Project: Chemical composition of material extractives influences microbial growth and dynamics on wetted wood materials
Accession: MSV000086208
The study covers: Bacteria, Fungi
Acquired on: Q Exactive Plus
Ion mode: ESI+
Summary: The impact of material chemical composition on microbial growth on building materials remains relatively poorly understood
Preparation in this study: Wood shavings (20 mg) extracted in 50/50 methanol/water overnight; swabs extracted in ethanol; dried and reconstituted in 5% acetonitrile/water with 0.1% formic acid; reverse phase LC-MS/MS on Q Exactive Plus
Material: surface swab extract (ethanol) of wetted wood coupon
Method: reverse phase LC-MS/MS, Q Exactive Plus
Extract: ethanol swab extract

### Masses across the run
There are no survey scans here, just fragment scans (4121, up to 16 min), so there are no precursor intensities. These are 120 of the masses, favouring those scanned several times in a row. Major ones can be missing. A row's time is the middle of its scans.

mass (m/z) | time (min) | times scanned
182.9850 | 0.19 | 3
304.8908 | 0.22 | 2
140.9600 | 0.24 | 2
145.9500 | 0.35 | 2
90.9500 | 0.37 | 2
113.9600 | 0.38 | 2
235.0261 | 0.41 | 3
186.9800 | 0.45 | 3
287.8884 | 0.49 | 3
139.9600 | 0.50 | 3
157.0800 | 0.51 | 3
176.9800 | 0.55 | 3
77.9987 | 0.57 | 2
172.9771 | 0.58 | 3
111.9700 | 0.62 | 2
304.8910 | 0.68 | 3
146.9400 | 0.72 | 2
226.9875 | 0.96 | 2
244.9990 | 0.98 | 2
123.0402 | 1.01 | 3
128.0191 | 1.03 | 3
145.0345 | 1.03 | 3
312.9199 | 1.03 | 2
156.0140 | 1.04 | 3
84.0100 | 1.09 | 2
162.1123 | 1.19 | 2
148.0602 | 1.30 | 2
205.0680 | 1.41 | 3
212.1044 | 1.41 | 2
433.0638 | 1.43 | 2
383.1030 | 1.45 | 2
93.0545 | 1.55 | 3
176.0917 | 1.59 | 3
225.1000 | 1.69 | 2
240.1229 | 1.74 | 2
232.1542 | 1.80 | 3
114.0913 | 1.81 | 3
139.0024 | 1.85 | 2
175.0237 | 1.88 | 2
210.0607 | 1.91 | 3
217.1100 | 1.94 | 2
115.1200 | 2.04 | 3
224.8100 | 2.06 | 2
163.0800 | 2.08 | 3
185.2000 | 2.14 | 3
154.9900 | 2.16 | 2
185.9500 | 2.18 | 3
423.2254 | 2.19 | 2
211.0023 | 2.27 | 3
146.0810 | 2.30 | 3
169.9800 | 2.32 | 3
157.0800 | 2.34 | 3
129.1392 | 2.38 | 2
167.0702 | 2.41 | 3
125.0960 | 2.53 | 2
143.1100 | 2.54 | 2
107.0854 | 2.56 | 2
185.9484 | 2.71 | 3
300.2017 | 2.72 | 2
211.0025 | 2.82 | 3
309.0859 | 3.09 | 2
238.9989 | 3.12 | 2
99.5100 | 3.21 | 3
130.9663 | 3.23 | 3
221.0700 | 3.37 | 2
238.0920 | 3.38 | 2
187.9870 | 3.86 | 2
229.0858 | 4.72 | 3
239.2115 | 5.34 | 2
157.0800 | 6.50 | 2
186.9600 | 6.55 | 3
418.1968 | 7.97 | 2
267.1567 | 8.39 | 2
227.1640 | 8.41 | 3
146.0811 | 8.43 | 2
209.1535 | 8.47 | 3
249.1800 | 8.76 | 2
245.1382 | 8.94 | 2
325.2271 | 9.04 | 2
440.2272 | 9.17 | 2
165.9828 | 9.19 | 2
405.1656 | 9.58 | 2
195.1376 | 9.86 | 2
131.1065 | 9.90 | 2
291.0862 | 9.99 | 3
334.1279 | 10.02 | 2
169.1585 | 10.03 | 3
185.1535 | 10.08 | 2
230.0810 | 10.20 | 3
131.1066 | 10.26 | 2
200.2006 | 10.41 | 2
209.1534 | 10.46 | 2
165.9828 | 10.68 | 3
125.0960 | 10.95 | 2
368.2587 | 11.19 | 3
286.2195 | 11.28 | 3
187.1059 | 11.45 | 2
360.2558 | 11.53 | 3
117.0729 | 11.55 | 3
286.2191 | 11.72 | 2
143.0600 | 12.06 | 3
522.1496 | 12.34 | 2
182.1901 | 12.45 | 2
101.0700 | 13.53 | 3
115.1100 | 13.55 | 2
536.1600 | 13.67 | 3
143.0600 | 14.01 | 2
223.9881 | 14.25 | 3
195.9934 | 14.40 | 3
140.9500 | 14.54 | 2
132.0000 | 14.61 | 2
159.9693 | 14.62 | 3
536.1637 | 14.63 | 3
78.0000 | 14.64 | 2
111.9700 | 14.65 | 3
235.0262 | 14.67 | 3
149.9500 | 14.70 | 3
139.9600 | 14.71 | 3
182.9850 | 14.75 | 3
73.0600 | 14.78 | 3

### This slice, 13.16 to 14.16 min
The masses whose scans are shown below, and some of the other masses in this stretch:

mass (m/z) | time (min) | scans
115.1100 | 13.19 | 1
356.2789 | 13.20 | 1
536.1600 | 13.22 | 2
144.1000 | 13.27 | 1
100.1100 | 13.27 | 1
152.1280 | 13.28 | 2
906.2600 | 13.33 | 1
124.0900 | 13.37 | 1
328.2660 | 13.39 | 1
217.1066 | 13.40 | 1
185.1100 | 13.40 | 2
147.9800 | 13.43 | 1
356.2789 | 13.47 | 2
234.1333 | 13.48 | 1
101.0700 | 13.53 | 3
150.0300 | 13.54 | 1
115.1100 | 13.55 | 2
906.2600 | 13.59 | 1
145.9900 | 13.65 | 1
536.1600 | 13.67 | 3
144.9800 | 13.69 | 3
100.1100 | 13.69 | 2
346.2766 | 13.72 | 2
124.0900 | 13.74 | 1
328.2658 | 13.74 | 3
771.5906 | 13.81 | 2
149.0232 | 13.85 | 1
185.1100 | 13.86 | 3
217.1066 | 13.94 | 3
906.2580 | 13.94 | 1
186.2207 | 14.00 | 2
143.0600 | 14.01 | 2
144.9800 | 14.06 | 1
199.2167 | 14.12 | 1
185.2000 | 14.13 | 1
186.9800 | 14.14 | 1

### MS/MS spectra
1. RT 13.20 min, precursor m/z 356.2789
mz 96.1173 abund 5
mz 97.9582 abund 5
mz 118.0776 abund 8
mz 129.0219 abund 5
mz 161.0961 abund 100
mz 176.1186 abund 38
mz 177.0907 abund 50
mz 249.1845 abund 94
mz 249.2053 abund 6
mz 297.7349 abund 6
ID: Tentatively 1,4-bis(2-tert-butylperoxypropan-2-yl)benzene, CC(C)(C)OOC(C)(C)c1ccc(C(C)(C)OOC(C)(C)C)cc1 (C20H34O4, [M+NH4]+).
Possible structures for C20H34O4 [M+NH4]+ (probability): 1,4-bis(2-tert-butylperoxypropan-2-yl)benzene, CC(C)(C)OOC(C)(C)c1ccc(C(C)(C)OOC(C)(C)C)cc1 56%; something else 44%
Annotated peaks: 161.0961 C11H13O+; 177.0907 C11H13O2+; 249.2053 C13H29O4+ (loss of C7H9N)

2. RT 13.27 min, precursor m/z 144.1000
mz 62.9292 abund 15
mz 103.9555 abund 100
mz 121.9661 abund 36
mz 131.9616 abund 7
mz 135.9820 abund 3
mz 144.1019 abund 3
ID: Likely inorganic or metal-containing ion.

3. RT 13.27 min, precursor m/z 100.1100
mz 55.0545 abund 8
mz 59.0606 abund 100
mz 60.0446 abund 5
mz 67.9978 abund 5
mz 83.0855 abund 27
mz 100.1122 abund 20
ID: No annotation.

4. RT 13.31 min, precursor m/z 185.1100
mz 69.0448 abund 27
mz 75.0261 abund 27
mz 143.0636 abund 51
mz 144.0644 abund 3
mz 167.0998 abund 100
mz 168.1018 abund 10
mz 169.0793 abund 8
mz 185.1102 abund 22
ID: Losses from the precursor: H2O to 167.0998, C3H6 to 143.0636. Small ions: 69.0448 C3H5N2+.

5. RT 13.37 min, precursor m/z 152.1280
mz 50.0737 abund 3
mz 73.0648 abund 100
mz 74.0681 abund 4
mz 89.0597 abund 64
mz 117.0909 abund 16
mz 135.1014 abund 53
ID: Likely 2-(2-Ethoxyethoxy)ethanol, CCOCCOCCO (C6H14O3, [M+NH4]+). Likely class: Organooxygen compounds.
Possible structures for C6H14O3 [M+NH4]+ (probability): 2-(2-Ethoxyethoxy)ethanol, CCOCCOCCO 81%; something else 19%
Annotated peaks: 73.0648 C4H9O+; 89.0597 C4H9O2+; 117.0909 C6H13O2+ (loss of H2O + NH3); 135.1014 C6H15O3+ (loss of NH3)

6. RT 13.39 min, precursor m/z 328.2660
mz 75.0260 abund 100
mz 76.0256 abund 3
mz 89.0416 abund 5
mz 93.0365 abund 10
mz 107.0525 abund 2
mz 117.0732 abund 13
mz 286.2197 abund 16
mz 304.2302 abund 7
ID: Losses from the precursor: C3H6 to 286.2197. Tentative formulas, best first: C19H38NOS+ 0.39.

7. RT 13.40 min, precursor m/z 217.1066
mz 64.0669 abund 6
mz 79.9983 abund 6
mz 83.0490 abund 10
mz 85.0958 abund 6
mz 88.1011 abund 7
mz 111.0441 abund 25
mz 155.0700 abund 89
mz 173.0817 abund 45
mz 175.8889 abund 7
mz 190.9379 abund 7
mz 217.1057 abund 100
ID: Tentatively Lactone G (AA-DEG), O=C1CCCCC(=O)OCCOCCO1 (C10H16O5, [M+H]+). This scan alone may not settle the call.
Possible structures (probability): Lactone G (AA-DEG), O=C1CCCCC(=O)OCCOCCO1 as [M+H]+ 63%; bis(2-hydroxyethyl) hexanedioate, O=C(CCCCC(=O)OCCO)OCCO as [M+H-H2O]+ 6%; 6-[2-(2-hydroxyethoxy)ethoxy]-6-oxohexanoic acid, O=C(O)CCCCC(=O)OCCOCCO as [M+H-H2O]+ 5%; something else 26%
Annotated peaks: 83.0490 C5H7O+ (loss of C5H10O4); 111.0441 C6H7O2+ (loss of C4H10O3); 155.0700 C8H11O3+ (loss of C2H6O2); 173.0817 C8H13O4+ (loss of C2H4O); 217.1057 C10H17O5+ (precursor)

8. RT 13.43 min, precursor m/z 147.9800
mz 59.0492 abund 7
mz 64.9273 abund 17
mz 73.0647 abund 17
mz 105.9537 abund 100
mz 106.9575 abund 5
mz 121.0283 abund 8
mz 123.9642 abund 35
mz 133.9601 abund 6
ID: Likely inorganic or metal-containing ion.

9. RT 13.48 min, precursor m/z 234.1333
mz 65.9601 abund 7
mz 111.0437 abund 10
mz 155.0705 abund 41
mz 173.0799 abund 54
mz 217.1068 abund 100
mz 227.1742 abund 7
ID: Likely Lactone G (AA-DEG), O=C1CCCCC(=O)OCCOCCO1 (C10H16O5, [M+NH4]+).
Possible structures for C10H16O5 [M+NH4]+ (probability): Lactone G (AA-DEG), O=C1CCCCC(=O)OCCOCCO1 84%; something else 16%
Annotated peaks: 111.0437 C6H7O2+; 155.0705 C8H11O3+; 173.0799 C8H13O4+ (loss of C2H7NO); 217.1068 C10H17O5+ (loss of NH3)

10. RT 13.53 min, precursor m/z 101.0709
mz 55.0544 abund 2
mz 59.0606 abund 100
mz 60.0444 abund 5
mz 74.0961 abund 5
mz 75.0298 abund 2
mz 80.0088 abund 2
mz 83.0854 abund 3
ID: Likely formula C4H8N2O ([M+H]+, ion C4H9N2O+). Likely class: Carboxylic acids and derivatives. This scan alone may not settle the call.
Annotated peaks: 59.0606 C2H7N2+ (loss of C2H2O); 60.0444 C2H6NO+ (loss of C2H3N)

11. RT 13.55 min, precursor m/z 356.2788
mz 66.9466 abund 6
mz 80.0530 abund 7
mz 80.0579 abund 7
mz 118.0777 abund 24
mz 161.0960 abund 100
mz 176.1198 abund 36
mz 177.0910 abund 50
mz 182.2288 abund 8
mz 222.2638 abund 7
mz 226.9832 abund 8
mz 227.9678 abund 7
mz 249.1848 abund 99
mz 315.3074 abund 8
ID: Tentatively 1,4-bis(2-tert-butylperoxypropan-2-yl)benzene, CC(C)(C)OOC(C)(C)c1ccc(C(C)(C)OOC(C)(C)C)cc1 (C20H34O4, [M+NH4]+).
Possible structures for C20H34O4 [M+NH4]+ (probability): 1,4-bis(2-tert-butylperoxypropan-2-yl)benzene, CC(C)(C)OOC(C)(C)c1ccc(C(C)(C)OOC(C)(C)C)cc1 55%; something else 45%
Annotated peaks: 161.0960 C11H13O+; 177.0910 C11H13O2+

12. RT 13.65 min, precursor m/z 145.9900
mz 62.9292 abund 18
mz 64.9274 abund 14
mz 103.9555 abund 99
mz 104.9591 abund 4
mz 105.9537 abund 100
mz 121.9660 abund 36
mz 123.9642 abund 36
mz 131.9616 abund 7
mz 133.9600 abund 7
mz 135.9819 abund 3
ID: Likely inorganic or metal-containing ion.

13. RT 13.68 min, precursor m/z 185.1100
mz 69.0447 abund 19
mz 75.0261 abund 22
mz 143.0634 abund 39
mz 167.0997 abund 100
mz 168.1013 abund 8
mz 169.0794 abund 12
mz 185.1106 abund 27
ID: Losses from the precursor: H2O to 167.0997, C3H6 to 143.0634. Small ions: 69.0447 C3H5N2+.

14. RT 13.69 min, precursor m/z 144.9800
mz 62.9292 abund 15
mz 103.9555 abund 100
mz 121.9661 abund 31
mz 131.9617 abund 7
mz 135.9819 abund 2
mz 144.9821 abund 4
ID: Likely inorganic or metal-containing ion.

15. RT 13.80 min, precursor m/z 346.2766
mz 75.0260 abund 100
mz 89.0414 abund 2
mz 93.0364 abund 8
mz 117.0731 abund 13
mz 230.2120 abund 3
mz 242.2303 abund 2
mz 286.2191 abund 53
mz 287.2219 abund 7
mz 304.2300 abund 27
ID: Losses from the precursor: C3H6 to 304.2300. Tentative formulas, best first: C19H40NO2S+ 0.16.

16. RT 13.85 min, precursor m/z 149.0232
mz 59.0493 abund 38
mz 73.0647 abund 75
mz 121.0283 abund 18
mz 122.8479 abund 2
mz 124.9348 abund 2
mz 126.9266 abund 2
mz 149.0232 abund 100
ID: Best ion formula, uncertain: C8H5O3+. This scan alone may not settle the call.

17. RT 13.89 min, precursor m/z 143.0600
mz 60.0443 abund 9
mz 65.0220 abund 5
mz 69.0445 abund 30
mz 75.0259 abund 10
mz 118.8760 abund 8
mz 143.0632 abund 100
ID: Not annotated.

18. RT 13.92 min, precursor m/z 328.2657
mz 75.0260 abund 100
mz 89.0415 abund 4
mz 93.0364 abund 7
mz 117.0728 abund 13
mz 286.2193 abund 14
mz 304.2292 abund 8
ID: Losses from the precursor: C3H6 to 286.2193. Tentative formulas, best first: C19H38NOS+ 0.41.

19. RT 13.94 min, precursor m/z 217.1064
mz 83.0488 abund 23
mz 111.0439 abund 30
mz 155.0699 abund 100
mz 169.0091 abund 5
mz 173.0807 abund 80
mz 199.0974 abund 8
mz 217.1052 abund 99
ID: Tentatively Lactone G (AA-DEG), O=C1CCCCC(=O)OCCOCCO1 (C10H16O5, [M+H]+). This scan alone may not settle the call.
Possible structures for C10H16O5 [M+H]+ (probability): Lactone G (AA-DEG), O=C1CCCCC(=O)OCCOCCO1 58%; something else 42%
Annotated peaks: 83.0488 C5H7O+ (loss of C5H10O4); 111.0439 C6H7O2+ (loss of C4H10O3); 155.0699 C8H11O3+ (loss of C2H6O2); 173.0807 C8H13O4+ (loss of C2H4O); 199.0974 C10H15O4+ (loss of H2O); 217.1052 C10H17O5+ (precursor)

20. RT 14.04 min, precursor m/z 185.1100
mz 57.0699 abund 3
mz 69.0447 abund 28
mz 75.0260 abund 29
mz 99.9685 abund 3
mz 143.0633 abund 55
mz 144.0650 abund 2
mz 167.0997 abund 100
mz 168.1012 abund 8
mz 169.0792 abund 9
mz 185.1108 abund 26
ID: Losses from the precursor: H2O to 167.0997, C3H6 to 143.0633. Small ions: 69.0447 C3H5N2+.

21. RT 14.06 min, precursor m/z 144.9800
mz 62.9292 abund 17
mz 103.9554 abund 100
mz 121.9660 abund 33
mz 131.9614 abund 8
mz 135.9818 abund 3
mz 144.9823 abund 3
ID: Likely inorganic or metal-containing ion.

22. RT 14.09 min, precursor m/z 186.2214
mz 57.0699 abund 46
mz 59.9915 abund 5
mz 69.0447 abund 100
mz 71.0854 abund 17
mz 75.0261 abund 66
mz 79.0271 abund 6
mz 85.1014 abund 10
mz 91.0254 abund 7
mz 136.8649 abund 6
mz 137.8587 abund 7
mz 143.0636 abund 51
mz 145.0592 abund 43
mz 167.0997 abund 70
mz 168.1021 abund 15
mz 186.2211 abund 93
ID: Best ion formula, uncertain: C12H28N+. This scan alone may not settle the call. Much of the strong signal is not assigned to this ion.

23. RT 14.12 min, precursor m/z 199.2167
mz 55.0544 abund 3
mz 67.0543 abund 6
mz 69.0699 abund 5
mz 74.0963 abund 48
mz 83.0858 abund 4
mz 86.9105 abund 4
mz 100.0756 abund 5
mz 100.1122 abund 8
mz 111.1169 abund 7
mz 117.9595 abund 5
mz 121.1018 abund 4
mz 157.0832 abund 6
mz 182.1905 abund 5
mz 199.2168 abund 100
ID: Composition C12H27N2+; not identified further. Likely class: Organonitrogen compounds.
Annotated peaks: 55.0544 C4H7+ (loss of C8H20N2); 67.0543 C5H7+; 69.0699 C5H9+ (loss of C7H18N2); 74.0963 C4H12N+ (loss of C8H15N); 83.0858 C6H11+ (loss of C6H16N2); 100.1122 C6H14N+ (loss of C6H13N); 111.1169 C8H15+ (loss of C4H12N2); 182.1905 C12H24N+ (loss of NH3); 199.2168 C12H27N2+ (precursor)

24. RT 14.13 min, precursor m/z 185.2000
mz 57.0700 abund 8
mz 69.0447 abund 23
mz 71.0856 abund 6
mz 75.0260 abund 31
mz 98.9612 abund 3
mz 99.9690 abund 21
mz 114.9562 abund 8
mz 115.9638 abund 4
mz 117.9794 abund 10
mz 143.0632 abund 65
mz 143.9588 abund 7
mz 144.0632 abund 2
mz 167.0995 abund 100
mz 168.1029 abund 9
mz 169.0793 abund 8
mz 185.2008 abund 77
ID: Small ions: 71.0856 C5H11+, 57.0700 C4H9+.

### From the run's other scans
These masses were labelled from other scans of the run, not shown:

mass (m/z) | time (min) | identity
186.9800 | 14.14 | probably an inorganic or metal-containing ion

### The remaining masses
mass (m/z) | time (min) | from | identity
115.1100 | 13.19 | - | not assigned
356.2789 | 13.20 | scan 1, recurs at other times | tentatively 1,4-bis(2-tert-butylperoxypropan-2-yl)benzene, C20H34O4 [M+NH4]+, usually a lab contaminant (perhaps background, or a peak's tail)
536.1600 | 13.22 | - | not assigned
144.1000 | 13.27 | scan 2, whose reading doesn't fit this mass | not assigned
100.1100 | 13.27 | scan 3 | not assigned
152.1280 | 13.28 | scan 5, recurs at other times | likely 2-(2-Ethoxyethoxy)ethanol, C6H14O3 [M+NH4]+, usually a lab contaminant (perhaps background, or a peak's tail)
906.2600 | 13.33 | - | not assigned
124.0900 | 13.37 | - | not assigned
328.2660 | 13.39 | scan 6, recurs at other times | not assigned (perhaps background, or a peak's tail)
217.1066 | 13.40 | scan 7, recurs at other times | tentatively Lactone G (AA-DEG), C10H16O5 [M+H]+, usually a lab contaminant (perhaps background, or a peak's tail)
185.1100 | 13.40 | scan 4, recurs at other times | not assigned (perhaps background, or a peak's tail)
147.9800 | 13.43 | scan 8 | probably an inorganic or metal-containing ion
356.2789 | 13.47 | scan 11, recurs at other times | tentatively 1,4-bis(2-tert-butylperoxypropan-2-yl)benzene, C20H34O4 [M+NH4]+, usually a lab contaminant (perhaps background, or a peak's tail)
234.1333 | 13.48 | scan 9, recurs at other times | likely Lactone G (AA-DEG), C10H16O5 [M+NH4]+, usually a lab contaminant (perhaps background, or a peak's tail)
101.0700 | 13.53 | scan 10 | probably C4H8N2O [M+H]+
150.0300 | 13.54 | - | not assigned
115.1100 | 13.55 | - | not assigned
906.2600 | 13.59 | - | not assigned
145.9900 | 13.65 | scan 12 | probably an inorganic or metal-containing ion
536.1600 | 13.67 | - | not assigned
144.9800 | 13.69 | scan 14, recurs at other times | probably an inorganic or metal-containing ion (perhaps background, or a peak's tail)
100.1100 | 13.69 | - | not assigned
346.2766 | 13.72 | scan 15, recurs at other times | not assigned (perhaps background, or a peak's tail)
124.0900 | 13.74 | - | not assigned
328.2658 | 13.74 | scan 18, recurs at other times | not assigned (perhaps background, or a peak's tail)
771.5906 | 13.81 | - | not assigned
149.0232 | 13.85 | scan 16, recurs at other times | tentatively C8H5O3+ (perhaps background, or a peak's tail)
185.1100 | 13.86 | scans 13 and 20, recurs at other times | not assigned (perhaps background, or a peak's tail)
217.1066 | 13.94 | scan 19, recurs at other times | tentatively Lactone G (AA-DEG), C10H16O5 [M+H]+, usually a lab contaminant (perhaps background, or a peak's tail)
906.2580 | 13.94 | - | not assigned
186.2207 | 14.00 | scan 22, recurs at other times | tentatively C12H28N+ (the spectrum may be mixed) (perhaps background, or a peak's tail)
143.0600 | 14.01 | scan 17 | not assigned
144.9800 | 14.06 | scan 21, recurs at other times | probably an inorganic or metal-containing ion (perhaps background, or a peak's tail)
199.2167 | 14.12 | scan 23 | C12H27N2+
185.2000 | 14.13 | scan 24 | not assigned